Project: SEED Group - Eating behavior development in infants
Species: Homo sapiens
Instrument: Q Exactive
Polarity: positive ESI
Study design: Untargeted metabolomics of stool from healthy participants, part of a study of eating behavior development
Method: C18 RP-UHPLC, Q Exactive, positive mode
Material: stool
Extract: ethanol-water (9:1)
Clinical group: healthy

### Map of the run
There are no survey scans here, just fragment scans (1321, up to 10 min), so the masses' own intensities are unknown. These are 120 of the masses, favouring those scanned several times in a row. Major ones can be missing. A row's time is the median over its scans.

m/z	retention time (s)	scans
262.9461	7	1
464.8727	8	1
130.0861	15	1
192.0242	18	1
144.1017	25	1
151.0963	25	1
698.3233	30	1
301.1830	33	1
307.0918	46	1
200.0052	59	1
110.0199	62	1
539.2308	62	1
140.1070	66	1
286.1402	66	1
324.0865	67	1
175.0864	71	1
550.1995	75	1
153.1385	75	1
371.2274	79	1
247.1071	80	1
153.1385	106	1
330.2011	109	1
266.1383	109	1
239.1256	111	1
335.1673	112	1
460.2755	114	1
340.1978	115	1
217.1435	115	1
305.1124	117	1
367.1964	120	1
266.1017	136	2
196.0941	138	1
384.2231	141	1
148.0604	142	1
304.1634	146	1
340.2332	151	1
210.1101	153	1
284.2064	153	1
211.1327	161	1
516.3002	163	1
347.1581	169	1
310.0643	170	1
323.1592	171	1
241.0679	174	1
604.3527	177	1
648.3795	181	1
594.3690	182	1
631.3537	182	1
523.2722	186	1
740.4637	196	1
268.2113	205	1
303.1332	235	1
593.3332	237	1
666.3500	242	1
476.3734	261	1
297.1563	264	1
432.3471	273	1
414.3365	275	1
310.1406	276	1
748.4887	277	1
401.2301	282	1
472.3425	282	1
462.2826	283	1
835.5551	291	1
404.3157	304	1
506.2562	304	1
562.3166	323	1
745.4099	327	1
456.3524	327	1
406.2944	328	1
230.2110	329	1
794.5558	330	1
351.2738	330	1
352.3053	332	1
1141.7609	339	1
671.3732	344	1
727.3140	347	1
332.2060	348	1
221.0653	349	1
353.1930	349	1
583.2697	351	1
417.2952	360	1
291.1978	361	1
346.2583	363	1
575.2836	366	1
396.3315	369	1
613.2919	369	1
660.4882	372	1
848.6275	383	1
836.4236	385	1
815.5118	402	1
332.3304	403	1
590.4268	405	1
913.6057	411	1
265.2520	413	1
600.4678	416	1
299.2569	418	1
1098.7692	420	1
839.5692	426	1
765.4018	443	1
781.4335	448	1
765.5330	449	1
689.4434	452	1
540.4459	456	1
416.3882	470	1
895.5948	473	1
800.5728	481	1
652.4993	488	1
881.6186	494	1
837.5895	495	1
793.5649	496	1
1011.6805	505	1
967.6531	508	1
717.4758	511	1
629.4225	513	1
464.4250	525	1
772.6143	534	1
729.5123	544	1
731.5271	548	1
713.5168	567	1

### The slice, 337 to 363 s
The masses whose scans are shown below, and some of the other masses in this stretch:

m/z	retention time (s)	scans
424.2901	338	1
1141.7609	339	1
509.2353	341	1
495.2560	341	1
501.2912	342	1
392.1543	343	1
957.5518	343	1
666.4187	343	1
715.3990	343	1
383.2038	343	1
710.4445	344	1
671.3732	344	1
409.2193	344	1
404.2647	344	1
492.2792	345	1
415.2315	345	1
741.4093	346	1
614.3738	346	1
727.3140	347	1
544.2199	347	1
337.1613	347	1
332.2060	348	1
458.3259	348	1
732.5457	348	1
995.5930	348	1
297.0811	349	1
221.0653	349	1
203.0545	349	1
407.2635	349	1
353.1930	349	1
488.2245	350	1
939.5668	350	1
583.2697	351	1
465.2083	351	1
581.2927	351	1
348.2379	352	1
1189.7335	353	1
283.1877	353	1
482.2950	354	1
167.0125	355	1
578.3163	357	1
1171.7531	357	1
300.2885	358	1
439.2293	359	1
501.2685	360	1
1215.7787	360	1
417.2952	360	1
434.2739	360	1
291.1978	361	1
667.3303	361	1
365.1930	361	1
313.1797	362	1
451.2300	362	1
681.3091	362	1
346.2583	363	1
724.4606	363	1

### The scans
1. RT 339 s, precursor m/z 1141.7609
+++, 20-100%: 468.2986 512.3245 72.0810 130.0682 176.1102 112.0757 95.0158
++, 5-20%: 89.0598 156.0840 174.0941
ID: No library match. Formula: undetermined. Small ions: 112.0757 C6H10NO+, 89.0598 C4H9O2+, 72.0810 C4H10N+.

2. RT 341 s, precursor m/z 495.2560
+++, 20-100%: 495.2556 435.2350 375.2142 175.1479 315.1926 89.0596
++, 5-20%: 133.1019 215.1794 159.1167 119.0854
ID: Likely formula C24H40O9 ([M+Na]+, ion C24H40NaO9+). Confidence 0.79.
Fragment ions:
495.2556 precursor
435.2350 C22H36NaO7+ (loss of C2H4O2)
375.2142 C20H32NaO5+
315.1926 C18H28NaO3+
215.1794 C16H23+
175.1479 C13H19+
159.1167 C12H15+
119.0854 C9H11+
89.0596 C4H9O2+

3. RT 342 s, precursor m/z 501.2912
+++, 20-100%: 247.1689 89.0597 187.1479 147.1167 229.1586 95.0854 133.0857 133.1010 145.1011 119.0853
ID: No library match. Tentative formulas, best first: C22H45O12+, score 0.24; C23H41N4O8+, score 0.14. Small ions: 147.1167 C11H15+, 145.1011 C11H13+, 119.0853 C9H11+, 95.0854 C7H11+, 89.0597 C4H9O2+.

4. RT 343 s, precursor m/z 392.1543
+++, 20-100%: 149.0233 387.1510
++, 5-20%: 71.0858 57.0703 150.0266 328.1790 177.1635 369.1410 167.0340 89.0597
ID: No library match. Formula: undetermined. Small ions: 89.0597 C4H9O2+, 71.0858 C5H11+, 57.0703 C4H9+.

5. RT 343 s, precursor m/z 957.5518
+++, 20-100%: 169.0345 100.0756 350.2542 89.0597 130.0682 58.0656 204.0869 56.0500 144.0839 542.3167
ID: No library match. Formula: undetermined. Small ions: 89.0597 C4H9O2+, 58.0656 C3H8N+, 56.0500 C3H6N+.

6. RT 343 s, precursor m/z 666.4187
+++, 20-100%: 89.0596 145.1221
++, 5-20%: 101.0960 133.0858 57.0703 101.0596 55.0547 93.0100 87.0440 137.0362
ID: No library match. Formula: undetermined. Small ions: 89.0596 C4H9O2+, 87.0440 C4H7O2+, 57.0703 C4H9+, 55.0547 C4H7+.

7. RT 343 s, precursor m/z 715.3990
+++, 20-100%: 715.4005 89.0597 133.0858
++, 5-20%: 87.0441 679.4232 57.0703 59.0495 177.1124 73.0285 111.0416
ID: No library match. Formula: undetermined. Neutral losses: HCl to 679.4232. Small ions: 89.0597 C4H9O2+, 87.0441 C4H7O2+, 73.0285 C3H5O2+, 59.0495 C3H7O+, 57.0703 C4H9+.

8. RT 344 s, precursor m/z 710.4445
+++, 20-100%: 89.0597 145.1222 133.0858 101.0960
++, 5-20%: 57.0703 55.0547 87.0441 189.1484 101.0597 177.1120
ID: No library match. Tentative formulas, best first: C36H65NNaO11+, score 0.20. Small ions: 101.0960 C6H13O+, 101.0597 C5H9O2+, 89.0597 C4H9O2+, 87.0441 C4H7O2+, 57.0703 C4H9+, 55.0547 C4H7+.

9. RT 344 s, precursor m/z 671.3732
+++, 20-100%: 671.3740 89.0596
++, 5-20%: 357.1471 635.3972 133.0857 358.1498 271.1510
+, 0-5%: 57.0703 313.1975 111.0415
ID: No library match. Formula: undetermined. Neutral losses: HCl to 635.3972. Small ions: 89.0596 C4H9O2+, 57.0703 C4H9+.

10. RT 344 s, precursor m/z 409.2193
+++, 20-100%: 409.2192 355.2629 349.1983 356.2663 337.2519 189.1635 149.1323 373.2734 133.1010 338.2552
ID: Likely formula C20H34O7 ([M+Na]+, ion C20H34NaO7+). This scan alone may not settle the call. Confidence 0.92.
Fragment ions:
409.2192 precursor
349.1983 C18H30NaO5+ (loss of C2H4O2)
189.1635 C14H21+
149.1323 C11H17+

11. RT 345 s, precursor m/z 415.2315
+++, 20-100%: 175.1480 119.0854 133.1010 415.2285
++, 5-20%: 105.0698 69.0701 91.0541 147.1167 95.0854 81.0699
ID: Likely formula C21H34O8 ([M+H]+, ion C21H35O8+). Confidence 0.89.
Fragment ions:
415.2285 precursor
175.1480 C13H19+
147.1167 C11H15+
119.0854 C9H11+
105.0698 C8H9+
95.0854 C7H11+
91.0541 C7H7+
81.0699 C6H9+
69.0701 C5H9+
Structure candidates for C21H34O8 [M+H]+, most likely first:
0.11 CC(=O)OC(C)C=CC1=C(C)CC(OC2OC(CO)C(O)C(O)C2O)CC1(C)C (in silico)
0.89 other

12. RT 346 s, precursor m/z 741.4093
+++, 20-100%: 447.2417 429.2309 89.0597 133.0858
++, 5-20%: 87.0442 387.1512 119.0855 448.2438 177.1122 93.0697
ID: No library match. Formula: undetermined. Small ions: 119.0855 C9H11+, 93.0697 C7H9+, 89.0597 C4H9O2+, 87.0442 C4H7O2+.

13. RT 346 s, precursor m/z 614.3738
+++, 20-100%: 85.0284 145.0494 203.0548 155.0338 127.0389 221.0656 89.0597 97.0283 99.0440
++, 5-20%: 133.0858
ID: Likely formula C28H52O13 ([M+NH4]+, ion C28H56NO13+). Confidence 0.79.
Fragment ions:
221.0656 C8H13O7+
203.0548 C8H11O6+
155.0338 C7H7O4+
145.0494 C6H9O4+
127.0389 C6H7O3+
99.0440 C5H7O2+
97.0283 C5H5O2+
89.0597 C4H9O2+
85.0284 C4H5O2+
Structure candidates for C28H52O13 [M+NH4]+, most likely first:
0.17 O=C(O)CCCCCCCCCCCCCCCOC1OC(CO)C(O)C(O)C1OC1OC(CO)C(O)C(O)C1O
0.13 COC(=O)CCCCCCCCCCCCCCOC1OC(COC2OC(CO)C(O)C(O)C2O)C(O)C(O)C1O
0.10 O=C(O)CCCCCCCCCCCCCCCOC1OC(CO)C(OC2OC(CO)C(O)C(O)C2O)C(O)C1O
0.06 COC(=O)CCCCCCCCCCCCCCOC1OC(CO)C(OC2OC(CO)C(O)C(O)C2O)C(O)C1O
0.05 CCCCCCCCCCCCCCCC(=O)OC1(CO)OC(OC2C(CO)OC(O)C(O)C2O)C(O)C(O)C1O
0.49 other

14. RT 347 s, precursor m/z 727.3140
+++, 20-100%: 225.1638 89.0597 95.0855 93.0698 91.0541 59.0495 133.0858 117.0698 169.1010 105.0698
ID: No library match. Tentative formulas, best first: C35H51O16+, score 0.45; C30H51N2O18+, score 0.21; C33H52NaO16+, score 0.10. Small ions: 169.1010 C13H13+, 117.0698 C9H9+, 105.0698 C8H9+, 95.0855 C7H11+, 93.0698 C7H9+, 91.0541 C7H7+, 89.0597 C4H9O2+, 59.0495 C3H7O+.

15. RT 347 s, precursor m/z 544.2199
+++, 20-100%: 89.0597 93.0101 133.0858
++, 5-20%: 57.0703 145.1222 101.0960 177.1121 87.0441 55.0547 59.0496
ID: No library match. Formula: undetermined. Small ions: 145.1222 C8H17O2+, 89.0597 C4H9O2+, 87.0441 C4H7O2+, 59.0496 C3H7O+, 57.0703 C4H9+, 55.0547 C4H7+.

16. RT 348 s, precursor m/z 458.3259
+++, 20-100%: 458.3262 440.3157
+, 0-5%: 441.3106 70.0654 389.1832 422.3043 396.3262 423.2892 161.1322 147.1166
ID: Composition C28H44NO4+; not identified further. Confidence 0.99.
Fragment ions:
458.3262 precursor
440.3157 C28H42NO3+ (loss of H2O)
423.2892 C28H39O3+ (loss of H2O + NH3)
422.3043 C28H40NO2+ (loss of 2 H2O)
396.3262 C27H42NO+ (loss of CH2O3)
161.1322 C12H17+
147.1166 C11H15+
70.0654 C4H8N+

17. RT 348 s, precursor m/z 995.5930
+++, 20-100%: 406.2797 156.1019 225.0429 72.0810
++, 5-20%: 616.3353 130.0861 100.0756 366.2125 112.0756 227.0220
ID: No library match. Formula: undetermined. Small ions: 156.1019 C8H14NO2+, 100.0756 C5H10NO+, 72.0810 C4H10N+.

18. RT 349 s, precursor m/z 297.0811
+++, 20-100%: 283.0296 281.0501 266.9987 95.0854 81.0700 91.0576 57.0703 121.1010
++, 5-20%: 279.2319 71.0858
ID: Likely metal adduct ion. Confidence 0.80.

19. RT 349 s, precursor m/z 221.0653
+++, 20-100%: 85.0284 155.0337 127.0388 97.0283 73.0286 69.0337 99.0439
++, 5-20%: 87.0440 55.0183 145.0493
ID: Composition C8H13O7+; not identified further. Confidence 0.99.
Fragment ions:
155.0337 C7H7O4+
145.0493 C6H9O4+ (loss of C2H4O3)
127.0388 C6H7O3+ (loss of C2H6O4)
99.0439 C5H7O2+
97.0283 C5H5O2+
87.0440 C4H7O2+
85.0284 C4H5O2+
73.0286 C3H5O2+
69.0337 C4H5O+
55.0183 C3H3O+

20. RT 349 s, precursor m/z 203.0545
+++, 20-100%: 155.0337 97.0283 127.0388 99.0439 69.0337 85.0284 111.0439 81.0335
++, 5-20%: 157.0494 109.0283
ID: Composition C8H11O6+; not identified further. Confidence 0.99.
Fragment ions:
157.0494 C7H9O4+ (loss of CH2O2)
155.0337 C7H7O4+ (loss of CH4O2)
127.0388 C6H7O3+ (loss of C2H4O3)
111.0439 C6H7O2+ (loss of C2H4O4)
109.0283 C6H5O2+ (loss of C2H6O4)
99.0439 C5H7O2+
97.0283 C5H5O2+
85.0284 C4H5O2+
81.0335 C5H5O+
69.0337 C4H5O+

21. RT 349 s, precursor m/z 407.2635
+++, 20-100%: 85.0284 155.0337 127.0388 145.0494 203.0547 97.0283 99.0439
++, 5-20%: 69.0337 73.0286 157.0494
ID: Ion formula probably C20H39O8+. Confidence 0.69.
Fragment ions:
203.0547 C8H11O6+
157.0494 C7H9O4+
155.0337 C7H7O4+
145.0494 C6H9O4+
127.0388 C6H7O3+
99.0439 C5H7O2+
97.0283 C5H5O2+
85.0284 C4H5O2+
73.0286 C3H5O2+
69.0337 C4H5O+
Structure candidates for C20H38O8 [M+H]+, most likely first:
0.15 CCCCCCCCCCCCOC1OC(CO)C(OCC(=O)O)C(O)C1O
0.12 CCCCCCCCCCCCOC1OC(CO)C(OC(=O)CO)C(O)C1O
0.73 other

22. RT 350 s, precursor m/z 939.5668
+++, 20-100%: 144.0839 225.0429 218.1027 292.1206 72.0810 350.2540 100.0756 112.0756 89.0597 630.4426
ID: Ion formula probably C42H89N2O16P2+. This ion alone may not settle the call. Confidence 0.86.
Fragment ions:
630.4426 C30H64NO12+
350.2540 C17H36NO6+
218.1027 C9H16NO5+
112.0756 C6H10NO+
100.0756 C5H10NO+
89.0597 C4H9O2+
72.0810 C4H10N+

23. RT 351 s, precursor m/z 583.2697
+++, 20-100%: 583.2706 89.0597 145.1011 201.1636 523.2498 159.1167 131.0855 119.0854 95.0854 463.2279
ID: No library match. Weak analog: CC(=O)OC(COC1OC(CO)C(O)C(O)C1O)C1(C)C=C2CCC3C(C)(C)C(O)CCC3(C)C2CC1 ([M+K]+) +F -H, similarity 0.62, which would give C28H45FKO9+. Tentative formulas, best first: C24H43N2O14+, score 0.45. Neutral losses: C2H4O2 to 523.2498. Small ions: 159.1167 C12H15+, 145.1011 C11H13+, 131.0855 C10H11+, 119.0854 C9H11+, 95.0854 C7H11+, 89.0597 C4H9O2+.

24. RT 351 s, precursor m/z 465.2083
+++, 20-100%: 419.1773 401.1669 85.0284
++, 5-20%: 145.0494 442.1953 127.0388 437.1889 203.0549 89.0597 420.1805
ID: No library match. Tentative formulas, best first: C19H33N2O11+, score 0.12. Small ions: 89.0597 C4H9O2+, 85.0284 C4H5O2+.

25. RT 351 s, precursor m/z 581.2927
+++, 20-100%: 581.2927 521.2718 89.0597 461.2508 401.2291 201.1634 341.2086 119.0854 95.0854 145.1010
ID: Ion formula probably C28H46NaO11+. This ion alone may not settle the call. Confidence 0.67.
Fragment ions:
581.2927 precursor
521.2718 C26H42NaO9+ (loss of C2H4O2)
401.2291 C22H34NaO5+
341.2086 C20H30NaO3+
201.1634 C15H21+
145.1010 C11H13+
119.0854 C9H11+
95.0854 C7H11+
89.0597 C4H9O2+

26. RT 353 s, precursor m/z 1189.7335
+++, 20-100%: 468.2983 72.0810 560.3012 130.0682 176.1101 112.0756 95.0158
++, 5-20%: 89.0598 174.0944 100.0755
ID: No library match. Formula: undetermined. Small ions: 89.0598 C4H9O2+, 72.0810 C4H10N+.

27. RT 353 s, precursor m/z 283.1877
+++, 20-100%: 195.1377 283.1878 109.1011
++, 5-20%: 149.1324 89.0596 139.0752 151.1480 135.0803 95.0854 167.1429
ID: Likely formula C14H28O4 ([M+Na]+, ion C14H28NaO4+). This scan alone may not settle the call. Confidence 0.74.
Fragment ions:
283.1878 precursor
195.1377 C12H19O2+
167.1429 C11H19O+
151.1480 C11H19+
149.1324 C11H17+
139.0752 C8H11O2+
135.0803 C9H11O+
109.1011 C8H13+
95.0854 C7H11+

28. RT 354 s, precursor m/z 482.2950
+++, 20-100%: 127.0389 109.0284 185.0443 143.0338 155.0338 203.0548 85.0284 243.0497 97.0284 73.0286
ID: Ion formula probably C22H44NO10+. This ion alone may not settle the call. Confidence 0.67.
Fragment ions:
243.0497 C10H11O7+
203.0548 C8H11O6+
185.0443 C8H9O5+
155.0338 C7H7O4+
143.0338 C6H7O4+
127.0389 C6H7O3+
109.0284 C6H5O2+
97.0284 C5H5O2+
85.0284 C4H5O2+
73.0286 C3H5O2+

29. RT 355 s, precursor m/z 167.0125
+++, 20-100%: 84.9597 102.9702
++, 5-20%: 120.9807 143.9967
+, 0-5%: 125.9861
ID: Likely calcium adduct ion: CaC5H7N2O2+. Confidence 0.89.

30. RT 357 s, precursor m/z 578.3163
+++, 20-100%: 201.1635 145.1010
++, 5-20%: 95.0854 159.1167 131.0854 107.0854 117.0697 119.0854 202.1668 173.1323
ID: Ion formula probably C27H48NO12+. Confidence 0.69.
Fragment ions:
201.1635 C15H21+
173.1323 C13H17+
159.1167 C12H15+
145.1010 C11H13+
131.0854 C10H11+
119.0854 C9H11+
117.0697 C9H9+
107.0854 C8H11+
95.0854 C7H11+

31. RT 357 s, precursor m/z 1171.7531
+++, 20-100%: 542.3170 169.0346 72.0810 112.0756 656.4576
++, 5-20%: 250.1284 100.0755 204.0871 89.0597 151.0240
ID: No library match. Formula: undetermined. Small ions: 89.0597 C4H9O2+, 72.0810 C4H10N+.

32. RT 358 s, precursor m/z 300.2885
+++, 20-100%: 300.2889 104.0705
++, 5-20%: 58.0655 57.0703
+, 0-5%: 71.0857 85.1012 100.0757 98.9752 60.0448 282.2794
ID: Composition C18H38NO2+; not identified further. Confidence 1.00.
Fragment ions:
300.2889 precursor
104.0705 C4H10NO2+
100.0757 C5H10NO+
85.1012 C6H13+
71.0857 C5H11+
58.0655 C3H8N+
57.0703 C4H9+
Structure candidates, most likely first:
0.06 laurcetium, CCCCCCCCCCCC[N+](C)(C)CC(=O)OCC as [M]+
0.04 carboxymethyl-dimethyl-tetradecylazanium, CCCCCCCCCCCCCC[N+](C)(C)CC(=O)O as [M+H]+
0.90 other

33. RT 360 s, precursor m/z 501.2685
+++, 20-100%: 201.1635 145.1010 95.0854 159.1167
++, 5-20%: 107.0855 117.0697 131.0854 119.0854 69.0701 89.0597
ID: Likely formula C25H40O10 ([M+H]+, ion C25H41O10+). Confidence 0.78.
Fragment ions:
201.1635 C15H21+
159.1167 C12H15+
145.1010 C11H13+
131.0854 C10H11+
119.0854 C9H11+
117.0697 C9H9+
107.0855 C8H11+
95.0854 C7H11+
89.0597 C4H9O2+
69.0701 C5H9+

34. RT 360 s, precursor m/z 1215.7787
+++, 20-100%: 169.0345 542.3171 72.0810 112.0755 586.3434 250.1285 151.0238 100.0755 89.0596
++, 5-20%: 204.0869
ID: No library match. Formula: undetermined. Small ions: 89.0596 C4H9O2+, 72.0810 C4H10N+.

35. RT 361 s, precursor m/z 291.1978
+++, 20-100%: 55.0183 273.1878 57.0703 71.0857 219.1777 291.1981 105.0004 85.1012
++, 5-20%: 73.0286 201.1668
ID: [M+H]+ of C15H30O3S; a weak lead is 3-dodecylsulfinylpropanoic acid, CCCCCCCCCCCCS(=O)CCC(=O)O or something close to it. Confidence 0.52.
Fragment ions:
291.1981 precursor
273.1878 C15H29O2S+ (loss of H2O)
219.1777 C12H27OS+ (loss of C3H4O2)
201.1668 C12H25S+ (loss of C3H6O3)
105.0004 C3H5O2S+
85.1012 C6H13+
73.0286 C3H5O2+
71.0857 C5H11+
57.0703 C4H9+
55.0183 C3H3O+

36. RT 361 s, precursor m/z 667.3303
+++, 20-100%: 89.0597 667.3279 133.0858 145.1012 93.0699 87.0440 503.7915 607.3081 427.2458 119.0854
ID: Likely formula C32H52O13 ([M+Na]+, ion C32H52NaO13+). This ion alone may not settle the call. Confidence 0.80.
Fragment ions:
667.3279 precursor
607.3081 C30H48NaO11+ (loss of C2H4O2)
427.2458 C24H36NaO5+
145.1012 C11H13+
119.0854 C9H11+
93.0699 C7H9+
89.0597 C4H9O2+
87.0440 C4H7O2+

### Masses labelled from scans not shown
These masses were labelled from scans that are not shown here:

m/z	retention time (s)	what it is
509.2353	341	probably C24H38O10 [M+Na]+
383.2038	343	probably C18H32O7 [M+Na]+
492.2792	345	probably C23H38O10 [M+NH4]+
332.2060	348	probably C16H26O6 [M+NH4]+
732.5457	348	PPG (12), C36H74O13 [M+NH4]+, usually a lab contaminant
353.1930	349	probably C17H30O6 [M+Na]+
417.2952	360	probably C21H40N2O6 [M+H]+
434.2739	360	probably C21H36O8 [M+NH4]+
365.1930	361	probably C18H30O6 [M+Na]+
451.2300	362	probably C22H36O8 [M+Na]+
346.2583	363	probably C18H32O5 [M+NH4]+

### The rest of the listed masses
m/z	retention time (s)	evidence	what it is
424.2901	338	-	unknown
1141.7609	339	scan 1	unknown
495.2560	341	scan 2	probably C24H40O9 [M+Na]+
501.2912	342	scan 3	unknown
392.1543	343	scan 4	unknown
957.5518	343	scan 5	unknown
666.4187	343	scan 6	unknown
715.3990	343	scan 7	unknown
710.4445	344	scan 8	unknown
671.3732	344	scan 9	unknown
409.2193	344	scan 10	probably C20H34O7 [M+Na]+
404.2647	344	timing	probably [M+NH4]+ of the molecule that gives 409.2193 (C20H34O7)
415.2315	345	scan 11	probably C21H34O8 [M+H]+
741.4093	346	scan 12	unknown
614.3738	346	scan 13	probably C28H52O13 [M+NH4]+
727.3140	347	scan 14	unknown
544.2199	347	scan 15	unknown
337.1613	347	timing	probably [M+Na]+ of the molecule that gives 332.2060 (C16H26O6)
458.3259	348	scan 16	C28H44NO4+
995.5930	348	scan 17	unknown
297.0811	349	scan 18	probably a metal adduct ion
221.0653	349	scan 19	C8H13O7+
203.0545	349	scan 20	C8H11O6+
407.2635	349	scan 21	tentatively C20H39O8+
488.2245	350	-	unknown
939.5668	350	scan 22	tentatively C42H89N2O16P2+
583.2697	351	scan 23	unknown
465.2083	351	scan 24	unknown
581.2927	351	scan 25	tentatively C28H46NaO11+
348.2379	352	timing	probably [M+NH4]+ of the molecule that gives 353.1930 (C17H30O6)
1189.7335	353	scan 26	unknown
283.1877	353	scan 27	probably C14H28O4 [M+Na]+
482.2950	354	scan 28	tentatively C22H44NO10+
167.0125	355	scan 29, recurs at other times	probably a calcium adduct ion (perhaps background, or a peak's tail)
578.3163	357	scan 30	tentatively C27H48NO12+
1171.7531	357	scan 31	unknown
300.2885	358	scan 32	C18H38NO2+
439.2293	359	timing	probably [M+Na]+ of the molecule that gives 434.2739 (C21H36O8)
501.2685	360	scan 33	probably C25H40O10 [M+H]+
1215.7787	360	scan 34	unknown
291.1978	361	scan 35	tentatively 3-dodecylsulfinylpropanoic acid or an isomer, C15H30O3S [M+H]+
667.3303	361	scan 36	probably C32H52O13 [M+Na]+
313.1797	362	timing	probably [M+Na]+ of the molecule that gives 291.1978 (tentatively 3-dodecylsulfinylpropanoic acid or an isomer)
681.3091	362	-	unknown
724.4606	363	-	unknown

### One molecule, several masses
- At 344 s, 2 masses probably come from one molecule, C20H34O7: 409.2193 [M+Na]+ and 404.2647 [M+NH4]+.
- At 348 s, 2 masses probably come from one molecule, C16H26O6: 332.2060 [M+NH4]+ and 337.1613 [M+Na]+.
- At 349 s, 2 masses probably come from one molecule, C17H30O6: 353.1930 [M+Na]+ and 348.2379 [M+NH4]+.
- At 360 s, 2 masses probably come from one molecule, C21H36O8: 434.2739 [M+NH4]+ and 439.2293 [M+Na]+.
- At 361 s, 2 masses probably come from one molecule, tentatively 3-dodecylsulfinylpropanoic acid or an isomer (C15H30O3S): 291.1978 [M+H]+ and 313.1797 [M+Na]+.